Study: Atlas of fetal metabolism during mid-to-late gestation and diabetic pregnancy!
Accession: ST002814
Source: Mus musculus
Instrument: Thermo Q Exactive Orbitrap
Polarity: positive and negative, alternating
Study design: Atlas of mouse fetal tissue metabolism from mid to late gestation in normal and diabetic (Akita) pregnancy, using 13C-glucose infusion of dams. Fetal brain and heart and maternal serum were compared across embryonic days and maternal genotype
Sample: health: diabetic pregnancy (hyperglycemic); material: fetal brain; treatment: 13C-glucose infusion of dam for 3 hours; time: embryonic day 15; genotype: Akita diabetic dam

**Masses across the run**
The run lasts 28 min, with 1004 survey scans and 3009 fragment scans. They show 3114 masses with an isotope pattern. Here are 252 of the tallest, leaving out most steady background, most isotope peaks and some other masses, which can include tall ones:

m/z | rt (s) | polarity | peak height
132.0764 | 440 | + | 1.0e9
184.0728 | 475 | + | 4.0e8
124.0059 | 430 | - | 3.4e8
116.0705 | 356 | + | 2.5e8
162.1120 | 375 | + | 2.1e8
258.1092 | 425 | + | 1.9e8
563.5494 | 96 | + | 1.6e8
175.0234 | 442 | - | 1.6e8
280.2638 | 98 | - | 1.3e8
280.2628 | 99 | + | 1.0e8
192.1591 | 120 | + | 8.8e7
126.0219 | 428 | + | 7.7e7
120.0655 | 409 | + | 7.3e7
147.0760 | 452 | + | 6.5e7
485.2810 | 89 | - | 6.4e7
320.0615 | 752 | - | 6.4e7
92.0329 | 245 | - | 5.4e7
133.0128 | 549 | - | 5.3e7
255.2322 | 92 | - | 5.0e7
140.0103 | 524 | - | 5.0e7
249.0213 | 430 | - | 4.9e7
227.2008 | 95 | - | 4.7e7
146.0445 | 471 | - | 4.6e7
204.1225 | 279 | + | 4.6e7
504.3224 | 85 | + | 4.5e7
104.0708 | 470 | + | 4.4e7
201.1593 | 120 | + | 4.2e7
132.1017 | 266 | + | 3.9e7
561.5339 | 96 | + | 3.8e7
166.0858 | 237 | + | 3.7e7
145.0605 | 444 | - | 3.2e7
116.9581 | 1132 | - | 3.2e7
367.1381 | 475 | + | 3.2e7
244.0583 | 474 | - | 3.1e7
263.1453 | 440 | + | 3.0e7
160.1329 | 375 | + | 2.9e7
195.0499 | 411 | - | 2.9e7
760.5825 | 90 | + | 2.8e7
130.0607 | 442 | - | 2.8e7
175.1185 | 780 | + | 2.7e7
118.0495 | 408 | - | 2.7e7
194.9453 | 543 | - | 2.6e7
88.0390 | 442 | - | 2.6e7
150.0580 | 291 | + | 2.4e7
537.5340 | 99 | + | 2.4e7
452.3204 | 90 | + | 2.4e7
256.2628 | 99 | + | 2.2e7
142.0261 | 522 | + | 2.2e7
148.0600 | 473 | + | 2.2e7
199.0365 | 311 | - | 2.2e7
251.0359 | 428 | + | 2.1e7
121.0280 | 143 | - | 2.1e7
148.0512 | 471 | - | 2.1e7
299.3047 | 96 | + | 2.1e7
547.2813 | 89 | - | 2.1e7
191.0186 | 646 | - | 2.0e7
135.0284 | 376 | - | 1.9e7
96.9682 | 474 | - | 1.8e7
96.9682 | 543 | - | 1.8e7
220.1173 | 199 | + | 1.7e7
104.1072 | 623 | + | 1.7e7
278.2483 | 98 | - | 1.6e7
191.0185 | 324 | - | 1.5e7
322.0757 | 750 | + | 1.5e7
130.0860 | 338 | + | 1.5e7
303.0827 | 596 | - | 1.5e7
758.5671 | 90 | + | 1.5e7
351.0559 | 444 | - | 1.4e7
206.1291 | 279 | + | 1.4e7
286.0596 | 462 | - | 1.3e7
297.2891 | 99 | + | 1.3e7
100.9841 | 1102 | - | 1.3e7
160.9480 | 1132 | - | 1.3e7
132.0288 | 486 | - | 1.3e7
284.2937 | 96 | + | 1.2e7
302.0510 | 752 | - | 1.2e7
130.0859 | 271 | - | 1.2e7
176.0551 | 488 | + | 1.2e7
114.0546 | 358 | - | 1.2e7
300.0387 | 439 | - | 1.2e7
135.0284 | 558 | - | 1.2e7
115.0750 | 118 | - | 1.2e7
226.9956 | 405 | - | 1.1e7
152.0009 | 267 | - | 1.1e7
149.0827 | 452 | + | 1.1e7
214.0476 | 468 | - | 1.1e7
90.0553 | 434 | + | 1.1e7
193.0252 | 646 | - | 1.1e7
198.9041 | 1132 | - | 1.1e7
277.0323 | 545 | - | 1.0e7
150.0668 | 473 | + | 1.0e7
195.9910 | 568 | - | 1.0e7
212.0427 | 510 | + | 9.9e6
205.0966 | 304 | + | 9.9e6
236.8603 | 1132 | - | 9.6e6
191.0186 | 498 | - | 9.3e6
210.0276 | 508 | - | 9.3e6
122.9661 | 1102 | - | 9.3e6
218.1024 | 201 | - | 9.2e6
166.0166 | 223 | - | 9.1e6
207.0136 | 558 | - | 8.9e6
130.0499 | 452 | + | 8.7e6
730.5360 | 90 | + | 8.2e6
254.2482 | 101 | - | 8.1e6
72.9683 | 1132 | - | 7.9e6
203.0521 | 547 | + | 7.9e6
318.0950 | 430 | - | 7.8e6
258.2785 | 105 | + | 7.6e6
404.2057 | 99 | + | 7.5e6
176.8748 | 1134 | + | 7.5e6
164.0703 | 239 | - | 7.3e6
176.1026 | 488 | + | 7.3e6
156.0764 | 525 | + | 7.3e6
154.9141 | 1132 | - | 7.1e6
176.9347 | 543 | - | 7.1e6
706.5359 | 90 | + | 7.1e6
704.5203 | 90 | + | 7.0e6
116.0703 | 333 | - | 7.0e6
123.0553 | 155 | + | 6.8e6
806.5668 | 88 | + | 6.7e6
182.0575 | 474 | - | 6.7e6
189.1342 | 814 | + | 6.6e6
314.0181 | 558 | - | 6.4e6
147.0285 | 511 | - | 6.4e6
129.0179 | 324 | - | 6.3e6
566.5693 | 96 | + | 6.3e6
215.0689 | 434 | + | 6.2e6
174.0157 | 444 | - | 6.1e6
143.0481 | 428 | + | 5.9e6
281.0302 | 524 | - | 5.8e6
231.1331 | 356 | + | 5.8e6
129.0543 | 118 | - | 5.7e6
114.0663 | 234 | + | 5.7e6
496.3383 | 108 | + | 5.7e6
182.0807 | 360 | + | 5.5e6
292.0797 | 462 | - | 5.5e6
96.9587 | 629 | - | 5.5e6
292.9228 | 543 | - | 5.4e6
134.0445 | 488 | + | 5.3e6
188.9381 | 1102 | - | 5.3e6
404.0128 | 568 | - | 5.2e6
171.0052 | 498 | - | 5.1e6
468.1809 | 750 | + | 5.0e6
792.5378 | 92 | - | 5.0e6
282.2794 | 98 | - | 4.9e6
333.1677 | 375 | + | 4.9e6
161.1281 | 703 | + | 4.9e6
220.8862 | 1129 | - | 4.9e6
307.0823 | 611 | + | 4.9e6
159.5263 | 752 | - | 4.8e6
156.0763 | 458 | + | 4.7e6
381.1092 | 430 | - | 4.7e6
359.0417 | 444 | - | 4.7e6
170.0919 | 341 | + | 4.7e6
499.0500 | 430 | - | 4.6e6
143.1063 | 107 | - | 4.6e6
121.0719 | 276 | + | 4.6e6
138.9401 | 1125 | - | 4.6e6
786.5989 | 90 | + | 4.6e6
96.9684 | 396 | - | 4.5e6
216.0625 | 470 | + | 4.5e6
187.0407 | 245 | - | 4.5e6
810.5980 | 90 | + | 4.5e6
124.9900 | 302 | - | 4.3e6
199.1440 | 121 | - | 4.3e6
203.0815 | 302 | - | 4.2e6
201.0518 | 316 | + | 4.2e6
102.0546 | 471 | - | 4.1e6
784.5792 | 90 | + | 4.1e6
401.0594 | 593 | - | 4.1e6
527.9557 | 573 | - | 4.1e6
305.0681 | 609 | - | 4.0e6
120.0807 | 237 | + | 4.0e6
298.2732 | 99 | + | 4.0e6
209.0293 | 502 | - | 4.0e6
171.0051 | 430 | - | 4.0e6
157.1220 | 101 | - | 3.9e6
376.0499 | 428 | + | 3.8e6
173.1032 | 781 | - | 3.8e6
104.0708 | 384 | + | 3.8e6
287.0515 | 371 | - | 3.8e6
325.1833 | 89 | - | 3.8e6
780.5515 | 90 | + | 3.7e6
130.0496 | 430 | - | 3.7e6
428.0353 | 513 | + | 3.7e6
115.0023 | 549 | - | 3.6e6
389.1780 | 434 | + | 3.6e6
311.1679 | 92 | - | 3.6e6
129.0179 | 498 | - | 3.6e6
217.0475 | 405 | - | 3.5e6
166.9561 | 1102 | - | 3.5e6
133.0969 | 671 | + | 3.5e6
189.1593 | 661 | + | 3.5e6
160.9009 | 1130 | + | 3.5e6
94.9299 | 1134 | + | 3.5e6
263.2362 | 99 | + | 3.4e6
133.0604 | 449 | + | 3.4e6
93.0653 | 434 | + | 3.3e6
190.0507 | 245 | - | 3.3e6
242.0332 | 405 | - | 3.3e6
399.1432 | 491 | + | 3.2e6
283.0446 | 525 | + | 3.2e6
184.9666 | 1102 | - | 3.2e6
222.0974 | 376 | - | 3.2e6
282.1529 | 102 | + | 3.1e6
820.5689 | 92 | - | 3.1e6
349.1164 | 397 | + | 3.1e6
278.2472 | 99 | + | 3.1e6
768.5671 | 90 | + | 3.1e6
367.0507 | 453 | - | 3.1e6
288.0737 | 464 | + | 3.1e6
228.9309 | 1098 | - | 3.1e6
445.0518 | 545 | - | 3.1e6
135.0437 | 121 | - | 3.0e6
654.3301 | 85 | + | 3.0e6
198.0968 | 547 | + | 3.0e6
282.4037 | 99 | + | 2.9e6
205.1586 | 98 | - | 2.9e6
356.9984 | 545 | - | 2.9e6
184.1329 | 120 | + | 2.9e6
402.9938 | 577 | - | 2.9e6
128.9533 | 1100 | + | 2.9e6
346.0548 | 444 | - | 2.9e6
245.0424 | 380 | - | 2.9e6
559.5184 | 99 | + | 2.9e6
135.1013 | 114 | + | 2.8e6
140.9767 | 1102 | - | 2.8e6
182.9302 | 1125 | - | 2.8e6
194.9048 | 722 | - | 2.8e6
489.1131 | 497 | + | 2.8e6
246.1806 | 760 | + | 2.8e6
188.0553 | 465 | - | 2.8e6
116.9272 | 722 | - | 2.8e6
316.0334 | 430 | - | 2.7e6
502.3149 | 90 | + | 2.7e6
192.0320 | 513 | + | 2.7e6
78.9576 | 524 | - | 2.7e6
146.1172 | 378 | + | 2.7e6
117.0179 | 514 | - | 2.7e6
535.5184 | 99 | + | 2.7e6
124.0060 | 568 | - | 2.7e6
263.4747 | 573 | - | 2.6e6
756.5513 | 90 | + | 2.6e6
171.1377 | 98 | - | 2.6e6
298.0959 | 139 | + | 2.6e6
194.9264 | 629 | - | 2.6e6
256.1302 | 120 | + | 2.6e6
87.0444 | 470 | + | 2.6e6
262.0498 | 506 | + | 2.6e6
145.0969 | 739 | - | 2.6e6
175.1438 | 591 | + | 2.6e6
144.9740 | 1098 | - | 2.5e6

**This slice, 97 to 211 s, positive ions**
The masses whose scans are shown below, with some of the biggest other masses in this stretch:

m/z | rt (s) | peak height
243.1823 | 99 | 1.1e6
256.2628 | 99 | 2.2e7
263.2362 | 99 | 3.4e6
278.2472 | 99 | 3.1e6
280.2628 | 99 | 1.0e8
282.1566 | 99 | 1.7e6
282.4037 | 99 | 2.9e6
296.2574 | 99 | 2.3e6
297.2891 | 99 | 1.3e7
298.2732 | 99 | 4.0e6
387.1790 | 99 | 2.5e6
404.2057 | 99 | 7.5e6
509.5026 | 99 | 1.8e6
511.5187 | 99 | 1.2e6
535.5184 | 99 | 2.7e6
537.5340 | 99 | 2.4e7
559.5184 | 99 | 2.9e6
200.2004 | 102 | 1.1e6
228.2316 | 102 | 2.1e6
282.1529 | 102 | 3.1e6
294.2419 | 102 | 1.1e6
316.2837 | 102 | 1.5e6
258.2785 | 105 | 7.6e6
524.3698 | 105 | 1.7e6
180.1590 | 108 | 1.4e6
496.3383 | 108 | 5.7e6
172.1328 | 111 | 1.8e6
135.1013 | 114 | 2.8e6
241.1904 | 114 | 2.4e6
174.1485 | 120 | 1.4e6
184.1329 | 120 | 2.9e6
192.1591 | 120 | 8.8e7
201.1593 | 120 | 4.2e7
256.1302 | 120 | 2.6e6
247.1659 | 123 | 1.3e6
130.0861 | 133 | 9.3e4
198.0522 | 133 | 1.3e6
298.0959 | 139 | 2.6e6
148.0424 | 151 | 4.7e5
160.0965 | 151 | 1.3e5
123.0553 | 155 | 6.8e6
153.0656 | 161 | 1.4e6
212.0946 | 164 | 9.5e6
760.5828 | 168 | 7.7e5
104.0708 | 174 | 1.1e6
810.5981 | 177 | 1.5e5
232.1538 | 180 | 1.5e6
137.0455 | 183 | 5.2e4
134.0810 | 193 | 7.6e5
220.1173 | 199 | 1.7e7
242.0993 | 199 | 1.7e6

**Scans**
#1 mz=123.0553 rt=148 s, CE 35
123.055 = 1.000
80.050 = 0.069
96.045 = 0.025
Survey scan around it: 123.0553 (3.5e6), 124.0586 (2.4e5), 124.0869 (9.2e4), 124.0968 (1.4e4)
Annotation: C6H6N2O, seen as [M+H]+; assigned to Nicotinamide, NC(=O)c1cccnc1. Estimated probability 0.93. Likely class: Pyridines and derivatives.
Chance of each structure for C6H6N2O [M+H]+: 0.93 Nicotinamide, NC(=O)c1cccnc1 | 0.04 Isonicotinamide, NC(=O)c1ccncc1 | 0.03 other
Assigned peaks: 123.055 C6H7N2O+ (precursor) | 96.045 C5H6NO+ | 80.050 C5H6N+

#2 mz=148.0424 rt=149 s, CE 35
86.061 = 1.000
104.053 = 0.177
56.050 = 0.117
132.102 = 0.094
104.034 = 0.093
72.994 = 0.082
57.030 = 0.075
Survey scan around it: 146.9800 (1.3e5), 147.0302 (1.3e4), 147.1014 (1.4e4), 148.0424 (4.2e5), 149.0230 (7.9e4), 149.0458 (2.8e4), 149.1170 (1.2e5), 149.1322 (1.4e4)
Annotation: Composition C5H10NO2S+; not identified further. Estimated probability 0.99.
Assigned peaks: 104.053 C4H10NS+ | 86.061 C4H8NO+ | 56.050 C3H6N+

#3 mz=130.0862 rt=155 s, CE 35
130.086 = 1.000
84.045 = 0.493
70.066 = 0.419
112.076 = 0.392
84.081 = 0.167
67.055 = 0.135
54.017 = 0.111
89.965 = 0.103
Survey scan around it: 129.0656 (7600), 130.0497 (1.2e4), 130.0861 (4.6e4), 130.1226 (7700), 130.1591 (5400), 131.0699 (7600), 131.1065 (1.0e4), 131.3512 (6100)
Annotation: C6H12NO2+; most likely C6H11NO2 as [M+H]+. No structure assigned. Estimated probability 0.84.
Chance of each structure for C6H11NO2 [M+H]+: 0.06 3-iminohexanoic acid, CCCC(=N)CC(=O)O | 0.04 5-iminohexanoic acid, CC(=N)CCCC(=O)O | 0.04 O=C(O)CC1CCCN1 | 0.86 other
Assigned peaks: 130.086 C6H12NO2+ (precursor) | 112.076 C6H10NO+ | 84.081 C5H10N+ | 84.045 C4H6NO+ | 70.066 C4H8N+ | 67.055 C5H7+

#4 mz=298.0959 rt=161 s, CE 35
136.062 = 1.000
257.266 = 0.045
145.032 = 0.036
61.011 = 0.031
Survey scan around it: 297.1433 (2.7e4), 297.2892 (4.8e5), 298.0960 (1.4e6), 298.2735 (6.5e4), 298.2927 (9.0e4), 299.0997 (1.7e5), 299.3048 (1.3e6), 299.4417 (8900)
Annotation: Putatively 5'-methylthioadenosine (C11H15N5O3S, [M+H]+): CSCC1OC(n2cnc3c(N)ncnc32)C(O)C1O. Compound class: Nucleosides, nucleotides, and analogues / 5-deoxyribonucleosides.
Assigned peaks: 145.032 C6H9O2S+ | 136.062 C5H6N5+ protonated adenine | 61.011 C2H5S+

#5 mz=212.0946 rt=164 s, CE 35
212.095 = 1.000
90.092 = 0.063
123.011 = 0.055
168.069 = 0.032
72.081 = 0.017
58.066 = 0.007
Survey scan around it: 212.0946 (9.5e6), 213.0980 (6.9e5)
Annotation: Composition C7H18NO4S+; not identified further. Estimated probability 1.00. Likely class: Organic sulfonic acids and derivatives.
Assigned peaks: 212.095 C7H18NO4S+ (precursor) | 168.069 C5H14NO3S+ | 123.011 C3H7O3S+ | 90.092 C4H12NO+ | 72.081 C4H10N+ | 58.066 C3H8N+

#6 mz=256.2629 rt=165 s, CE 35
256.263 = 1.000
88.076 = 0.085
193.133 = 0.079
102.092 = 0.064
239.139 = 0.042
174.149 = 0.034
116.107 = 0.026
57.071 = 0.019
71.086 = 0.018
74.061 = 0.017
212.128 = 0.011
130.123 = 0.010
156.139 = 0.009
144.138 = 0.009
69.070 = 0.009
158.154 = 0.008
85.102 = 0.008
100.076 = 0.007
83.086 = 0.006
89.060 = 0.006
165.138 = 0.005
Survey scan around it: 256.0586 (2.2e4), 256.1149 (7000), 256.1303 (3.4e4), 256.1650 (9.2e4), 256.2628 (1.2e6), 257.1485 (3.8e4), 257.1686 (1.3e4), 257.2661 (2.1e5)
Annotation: Likely Palmitamide, CCCCCCCCCCCCCCCC(N)=O or a close isomer (C16H33NO, [M+H]+). Estimated probability 0.88. Likely class: Fatty Acyls.
Assigned peaks: 256.263 C16H34NO+ (precursor) | 158.154 C9H20NO+ | 156.139 C9H18NO+ | 144.138 C8H18NO+ | 130.123 C7H16NO+ | 116.107 C6H14NO+ | 102.092 C5H12NO+ | 100.076 C5H10NO+ | 88.076 C4H10NO+ | 85.102 C6H13+ | 83.086 C6H11+ | 74.061 C3H8NO+ | 71.086 C5H11+ | 69.070 C5H9+ | 57.071 C4H9+

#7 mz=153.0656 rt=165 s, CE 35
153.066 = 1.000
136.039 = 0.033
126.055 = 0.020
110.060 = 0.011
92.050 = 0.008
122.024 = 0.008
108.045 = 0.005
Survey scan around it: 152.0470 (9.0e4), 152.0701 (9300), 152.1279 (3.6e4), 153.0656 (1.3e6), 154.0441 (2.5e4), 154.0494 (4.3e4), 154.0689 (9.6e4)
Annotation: C7H8N2O2, seen as [M+H]+; assigned to N1-Methyl-2-pyridone-5-carboxamide, Cn1cc(C(N)=O)ccc1=O. Estimated probability 0.95. Likely class: Pyridines and derivatives.
Chance of each structure for C7H8N2O2 [M+H]+: 0.95 N1-Methyl-2-pyridone-5-carboxamide, Cn1cc(C(N)=O)ccc1=O | 0.05 other
Assigned peaks: 153.066 C7H9N2O2+ (precursor) | 136.039 C7H6NO2+ | 126.055 C6H8NO2+ | 122.024 C6H4NO2+ | 110.060 C6H8NO+ | 108.045 C6H6NO+ | 92.050 C6H6N+

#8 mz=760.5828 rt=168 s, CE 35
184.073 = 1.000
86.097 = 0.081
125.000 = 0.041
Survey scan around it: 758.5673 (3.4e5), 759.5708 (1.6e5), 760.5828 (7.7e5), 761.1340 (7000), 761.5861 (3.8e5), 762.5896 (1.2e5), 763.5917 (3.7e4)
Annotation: C42H83NO8P+; most likely C42H82NO8P as [M+H]+. No structure assigned. Estimated probability 0.94. Likely class: Glycerophospholipids.
Assigned peaks: 184.073 C5H15NO4P+ | 125.000 C2H6O4P+ | 86.097 C5H12N+

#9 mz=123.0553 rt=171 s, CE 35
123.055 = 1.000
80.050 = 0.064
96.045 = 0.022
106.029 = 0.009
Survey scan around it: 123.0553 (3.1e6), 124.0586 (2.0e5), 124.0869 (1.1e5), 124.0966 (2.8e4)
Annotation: C6H6N2O, seen as [M+H]+; assigned to Nicotinamide, NC(=O)c1cccnc1. Estimated probability 0.91. Likely class: Pyridines and derivatives.
Chance of each structure for C6H6N2O [M+H]+: 0.91 Nicotinamide, NC(=O)c1cccnc1 | 0.09 other
Assigned peaks: 123.055 C6H7N2O+ (precursor) | 106.029 C6H4NO+ | 96.045 C5H6NO+ | 80.050 C5H6N+

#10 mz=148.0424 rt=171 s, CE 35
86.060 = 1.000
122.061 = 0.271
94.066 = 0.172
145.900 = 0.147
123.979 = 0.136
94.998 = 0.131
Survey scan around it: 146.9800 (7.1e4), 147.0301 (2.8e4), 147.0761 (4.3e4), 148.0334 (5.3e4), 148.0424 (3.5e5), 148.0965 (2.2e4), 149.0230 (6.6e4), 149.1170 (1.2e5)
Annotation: Tentative composition C5H10NO2S+. Estimated probability 0.63.
Assigned peaks: 86.060 C4H8NO+

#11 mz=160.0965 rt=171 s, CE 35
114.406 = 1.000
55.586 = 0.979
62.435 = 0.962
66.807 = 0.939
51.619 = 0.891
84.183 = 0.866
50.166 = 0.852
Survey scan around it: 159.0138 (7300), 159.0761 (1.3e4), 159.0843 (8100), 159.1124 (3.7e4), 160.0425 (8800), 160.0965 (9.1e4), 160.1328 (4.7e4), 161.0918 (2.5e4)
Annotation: Tentative composition C7H14NO3+. A better scan would help confirm this. Much of the strong signal is not assigned to this ion.

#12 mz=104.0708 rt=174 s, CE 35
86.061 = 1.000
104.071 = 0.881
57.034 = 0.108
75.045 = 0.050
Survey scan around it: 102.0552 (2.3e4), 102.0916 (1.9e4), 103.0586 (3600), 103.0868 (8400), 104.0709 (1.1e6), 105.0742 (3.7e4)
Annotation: Tentatively 3-aminoisobutanoic acid, CC(CN)C(=O)O or a related isomer (C4H9NO2, [M+H]+). Estimated probability 0.70.
Chance of each structure for C4H9NO2 [M+H]+: 0.40 3-aminoisobutanoic acid, CC(CN)C(=O)O | 0.60 other
Assigned peaks: 104.071 C4H10NO2+ (precursor) | 86.061 C4H8NO+ | 75.045 C3H7O2+ | 57.034 C3H5O+

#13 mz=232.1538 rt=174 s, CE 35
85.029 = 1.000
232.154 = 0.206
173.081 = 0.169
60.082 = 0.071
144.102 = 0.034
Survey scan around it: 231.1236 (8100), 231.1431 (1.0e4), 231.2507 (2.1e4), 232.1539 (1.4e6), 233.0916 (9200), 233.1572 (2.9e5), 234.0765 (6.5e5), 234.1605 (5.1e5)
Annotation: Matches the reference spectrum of CAR 4:0: C11H22NO4, ion [M]+. Compound class: acylcarnitine.
Assigned peaks: 232.154 C11H22NO4+ (precursor) | 173.081 C8H13O4+ | 144.102 C7H14NO2+ | 85.029 C4H5O2+ | 60.082 C3H10N+

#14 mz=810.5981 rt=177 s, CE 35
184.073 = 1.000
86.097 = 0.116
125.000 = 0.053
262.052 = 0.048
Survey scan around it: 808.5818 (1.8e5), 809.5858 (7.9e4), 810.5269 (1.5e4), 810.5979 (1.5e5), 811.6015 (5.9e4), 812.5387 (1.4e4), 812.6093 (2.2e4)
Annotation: PC 38:4, C46H84NO8P, [M+H]+; phosphatidylcholine by its class-specific fragments. Sum composition; the individual chains are not resolved.
Assigned peaks: 184.073 C5H15NO4P+ | 125.000 C2H6O4P+ | 86.097 C5H12N+

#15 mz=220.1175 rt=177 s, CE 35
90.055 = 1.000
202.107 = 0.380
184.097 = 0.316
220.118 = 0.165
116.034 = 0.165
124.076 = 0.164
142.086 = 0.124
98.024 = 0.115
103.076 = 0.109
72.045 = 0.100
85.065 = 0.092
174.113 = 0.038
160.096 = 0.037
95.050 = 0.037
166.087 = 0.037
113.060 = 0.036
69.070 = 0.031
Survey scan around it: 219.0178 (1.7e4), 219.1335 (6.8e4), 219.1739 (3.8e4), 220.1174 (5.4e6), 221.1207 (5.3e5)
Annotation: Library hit: pantothenic acid; C9H17NO5; [M+H]+; CC(C)(CO)C(O)C(=O)NCCC(=O)O. Class: Organooxygen compounds.
Assigned peaks: 220.118 C9H18NO5+ (precursor) | 202.107 C9H16NO4+ | 184.097 C9H14NO3+ | 174.113 C8H16NO3+ | 166.087 C9H12NO2+ | 160.096 C7H14NO3+ (piece *CNC(=O)C(O)C(C)(C)CO) | 142.086 C7H12NO2+ | 124.076 C7H10NO+ | 116.034 C4H6NO3+ (piece *C(=O)NCCC(=O)O) | 113.060 C6H9O2+ | 103.076 C5H11O2+ (piece *C(O)C(C)(C)CO) | 98.024 C4H4NO2+ | 95.050 C6H7O+ | 90.055 C3H8NO2+ | 85.065 C5H9O+ | 72.045 C3H6NO+ | 69.070 C5H9+

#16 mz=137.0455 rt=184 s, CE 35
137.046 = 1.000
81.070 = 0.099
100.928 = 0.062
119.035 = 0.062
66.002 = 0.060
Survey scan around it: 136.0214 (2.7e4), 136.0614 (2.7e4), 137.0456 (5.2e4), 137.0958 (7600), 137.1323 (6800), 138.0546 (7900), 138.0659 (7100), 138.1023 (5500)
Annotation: Tentative composition C5H5N4O+.

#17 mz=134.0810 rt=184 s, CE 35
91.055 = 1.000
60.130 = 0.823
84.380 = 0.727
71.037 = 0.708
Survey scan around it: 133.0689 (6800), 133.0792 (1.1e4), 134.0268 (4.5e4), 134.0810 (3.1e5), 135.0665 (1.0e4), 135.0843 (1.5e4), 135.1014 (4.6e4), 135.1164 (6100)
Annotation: Composition C5H12NO3+; not identified further. A better scan would help confirm this. Much of the strong signal is not assigned to this ion.

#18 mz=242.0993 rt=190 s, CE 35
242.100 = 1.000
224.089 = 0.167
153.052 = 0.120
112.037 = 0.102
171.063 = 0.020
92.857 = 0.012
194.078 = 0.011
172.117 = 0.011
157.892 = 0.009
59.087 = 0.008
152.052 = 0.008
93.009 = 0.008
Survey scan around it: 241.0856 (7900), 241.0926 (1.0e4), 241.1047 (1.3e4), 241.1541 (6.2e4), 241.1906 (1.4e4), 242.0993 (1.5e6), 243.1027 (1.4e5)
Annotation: This mass peaks at the same time as that of scan 15, and together they fit one molecule, C9H17NO5, as [M+H]+ there and [M+Na]+ here. [M+Na]+, C9H17NO5, C(CC(=O)O)NC(=O)C(O)C(C)(C)CO, pantothenic acid [level 2]. Compound class: Organic oxygen compounds > Organooxygen compounds.
Assigned peaks: 242.100 C9H17NNaO5+ (precursor) | 224.089 C9H15NNaO4+ | 194.078 C8H13NNaO3+ | 171.063 C6H12NaO4+ | 153.052 C6H10NaO3+ | 112.037 C3H7NNaO2+

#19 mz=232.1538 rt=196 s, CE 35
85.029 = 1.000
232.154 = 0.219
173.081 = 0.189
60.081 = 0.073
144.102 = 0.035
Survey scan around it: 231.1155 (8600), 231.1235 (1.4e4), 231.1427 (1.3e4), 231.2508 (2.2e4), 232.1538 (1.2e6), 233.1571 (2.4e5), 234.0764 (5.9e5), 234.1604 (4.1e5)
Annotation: C11H22NO4, seen as [M]+: CAR 4:0. (acylcarnitine).
Assigned peaks: 232.154 C11H22NO4+ (precursor) | 173.081 C8H13O4+ | 144.102 C7H14NO2+ | 85.029 C4H5O2+ | 60.081 C3H10N+

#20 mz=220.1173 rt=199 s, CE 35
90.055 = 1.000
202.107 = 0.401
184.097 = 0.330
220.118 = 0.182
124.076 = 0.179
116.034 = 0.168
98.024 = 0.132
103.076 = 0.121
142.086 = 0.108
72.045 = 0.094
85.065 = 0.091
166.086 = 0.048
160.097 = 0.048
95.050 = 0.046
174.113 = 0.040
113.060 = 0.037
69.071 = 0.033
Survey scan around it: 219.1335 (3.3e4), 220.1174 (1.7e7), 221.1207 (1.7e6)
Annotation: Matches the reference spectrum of pantothenic acid. Formula C9H17NO5, ion [M+H]+, structure CC(C)(CO)C(O)C(=O)NCCC(=O)O. Belongs to Organic oxygen compounds / Organooxygen compounds.
Assigned peaks: 220.118 C9H18NO5+ (precursor) | 202.107 C9H16NO4+ | 184.097 C9H14NO3+ | 174.113 C8H16NO3+ | 166.086 C9H12NO2+ | 160.097 C7H14NO3+ (piece *CNC(=O)C(O)C(C)(C)CO) | 142.086 C7H12NO2+ | 124.076 C7H10NO+ | 116.034 C4H6NO3+ (piece *C(=O)NCCC(=O)O) | 113.060 C6H9O2+ | 103.076 C5H11O2+ (piece *C(O)C(C)(C)CO) | 98.024 C4H4NO2+ | 95.050 C6H7O+ | 90.055 C3H8NO2+ | 85.065 C5H9O+ | 72.045 C3H6NO+ | 69.071 C5H9+

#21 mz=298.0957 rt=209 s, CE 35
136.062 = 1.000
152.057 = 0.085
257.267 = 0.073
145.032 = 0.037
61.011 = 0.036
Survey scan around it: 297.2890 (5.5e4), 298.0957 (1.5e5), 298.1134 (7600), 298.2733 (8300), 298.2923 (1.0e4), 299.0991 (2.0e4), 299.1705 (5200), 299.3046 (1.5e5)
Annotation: [M+H]+, C11H15N5O3S, C1(CSC)OC(n2cnc3c(N)ncnc32)C(O)C1O, 5'-methylthioadenosine [level 2]. Belongs to 5-deoxyribonucleosides.
Assigned peaks: 145.032 C6H9O2S+ | 136.062 C5H6N5+ protonated adenine | 61.011 C2H5S+

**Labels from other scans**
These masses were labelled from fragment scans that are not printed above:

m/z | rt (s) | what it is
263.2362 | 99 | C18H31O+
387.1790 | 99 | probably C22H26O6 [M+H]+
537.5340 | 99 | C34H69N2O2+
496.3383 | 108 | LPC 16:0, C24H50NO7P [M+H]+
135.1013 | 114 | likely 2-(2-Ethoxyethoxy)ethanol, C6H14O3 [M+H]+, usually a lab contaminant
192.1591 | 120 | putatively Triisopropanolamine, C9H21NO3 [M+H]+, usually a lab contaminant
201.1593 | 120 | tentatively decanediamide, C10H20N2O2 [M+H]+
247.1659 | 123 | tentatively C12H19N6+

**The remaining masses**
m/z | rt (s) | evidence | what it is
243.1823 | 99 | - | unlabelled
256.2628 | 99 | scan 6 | likely Palmitamide or an isomer, C16H33NO [M+H]+, usually a lab contaminant
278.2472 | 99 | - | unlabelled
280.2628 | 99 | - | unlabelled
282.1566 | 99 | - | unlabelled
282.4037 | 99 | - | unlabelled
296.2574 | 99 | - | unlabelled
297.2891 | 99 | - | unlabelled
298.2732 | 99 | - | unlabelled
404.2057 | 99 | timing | probably [M+NH4]+ of the molecule that gives 387.1790 (C22H26O6)
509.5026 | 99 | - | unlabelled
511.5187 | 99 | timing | probably [2M+H]+ of the molecule that gives 256.2628 (likely Palmitamide or an isomer), usually a lab contaminant
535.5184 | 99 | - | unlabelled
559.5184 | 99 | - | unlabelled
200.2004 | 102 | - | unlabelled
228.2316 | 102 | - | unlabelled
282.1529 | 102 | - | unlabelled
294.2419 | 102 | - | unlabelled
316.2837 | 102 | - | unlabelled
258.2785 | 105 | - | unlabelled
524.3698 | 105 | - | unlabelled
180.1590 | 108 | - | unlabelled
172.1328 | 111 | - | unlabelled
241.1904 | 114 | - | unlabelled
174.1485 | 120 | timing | probably [M+H-H2O]+ of the molecule that gives 192.1591 (putatively Triisopropanolamine), usually a lab contaminant
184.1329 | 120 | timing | probably [M+H-NH3]+ of the molecule that gives 201.1593 (tentatively decanediamide)
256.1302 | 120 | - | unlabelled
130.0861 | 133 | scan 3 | probably C6H11NO2 [M+H]+
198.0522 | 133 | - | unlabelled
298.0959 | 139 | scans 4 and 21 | putatively 5'-methylthioadenosine, C11H15N5O3S [M+H]+
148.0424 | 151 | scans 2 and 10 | C5H10NO2S+
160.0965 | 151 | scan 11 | tentatively C7H14NO3+ (the spectrum may be mixed)
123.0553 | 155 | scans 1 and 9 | Nicotinamide, C6H6N2O [M+H]+
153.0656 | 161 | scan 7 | N1-Methyl-2-pyridone-5-carboxamide, C7H8N2O2 [M+H]+
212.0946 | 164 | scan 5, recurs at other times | C7H18NO4S+ (perhaps background, or a peak's tail)
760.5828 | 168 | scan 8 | probably C42H82NO8P [M+H]+
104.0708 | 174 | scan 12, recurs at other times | tentatively 3-aminoisobutanoic acid or an isomer, C4H9NO2 [M+H]+ (perhaps background, or a peak's tail)
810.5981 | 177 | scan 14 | PC 38:4, C46H84NO8P [M+H]+
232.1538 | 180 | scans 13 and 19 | putatively CAR 4:0, C11H22NO4 [M]+
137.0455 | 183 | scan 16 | tentatively C5H5N4O+
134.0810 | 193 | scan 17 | probably C5H12NO3+ (the spectrum may be mixed)
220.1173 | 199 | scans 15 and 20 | putatively pantothenic acid, C9H17NO5 [M+H]+
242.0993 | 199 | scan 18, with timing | probably [M+Na]+ of the molecule that gives 220.1173 (putatively pantothenic acid)

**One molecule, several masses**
- At 99 s, 2 masses probably come from one molecule, likely Palmitamide or an isomer (C16H33NO), usually a lab contaminant: 256.2628 [M+H]+ and 511.5187 [2M+H]+.
- At 99 s, 2 masses probably come from one molecule, C22H26O6: 387.1790 [M+H]+ and 404.2057 [M+NH4]+.
- At 120 s, 2 masses probably come from one molecule, putatively Triisopropanolamine (C9H21NO3), usually a lab contaminant: 192.1591 [M+H]+ and 174.1485 [M+H-H2O]+.
- At 120 s, 2 masses probably come from one molecule, tentatively decanediamide (C10H20N2O2): 201.1593 [M+H]+ and 184.1329 [M+H-NH3]+.
- At 199 s, 2 masses probably come from one molecule, putatively pantothenic acid (C9H17NO5): 220.1173 [M+H]+ and 242.0993 [M+Na]+.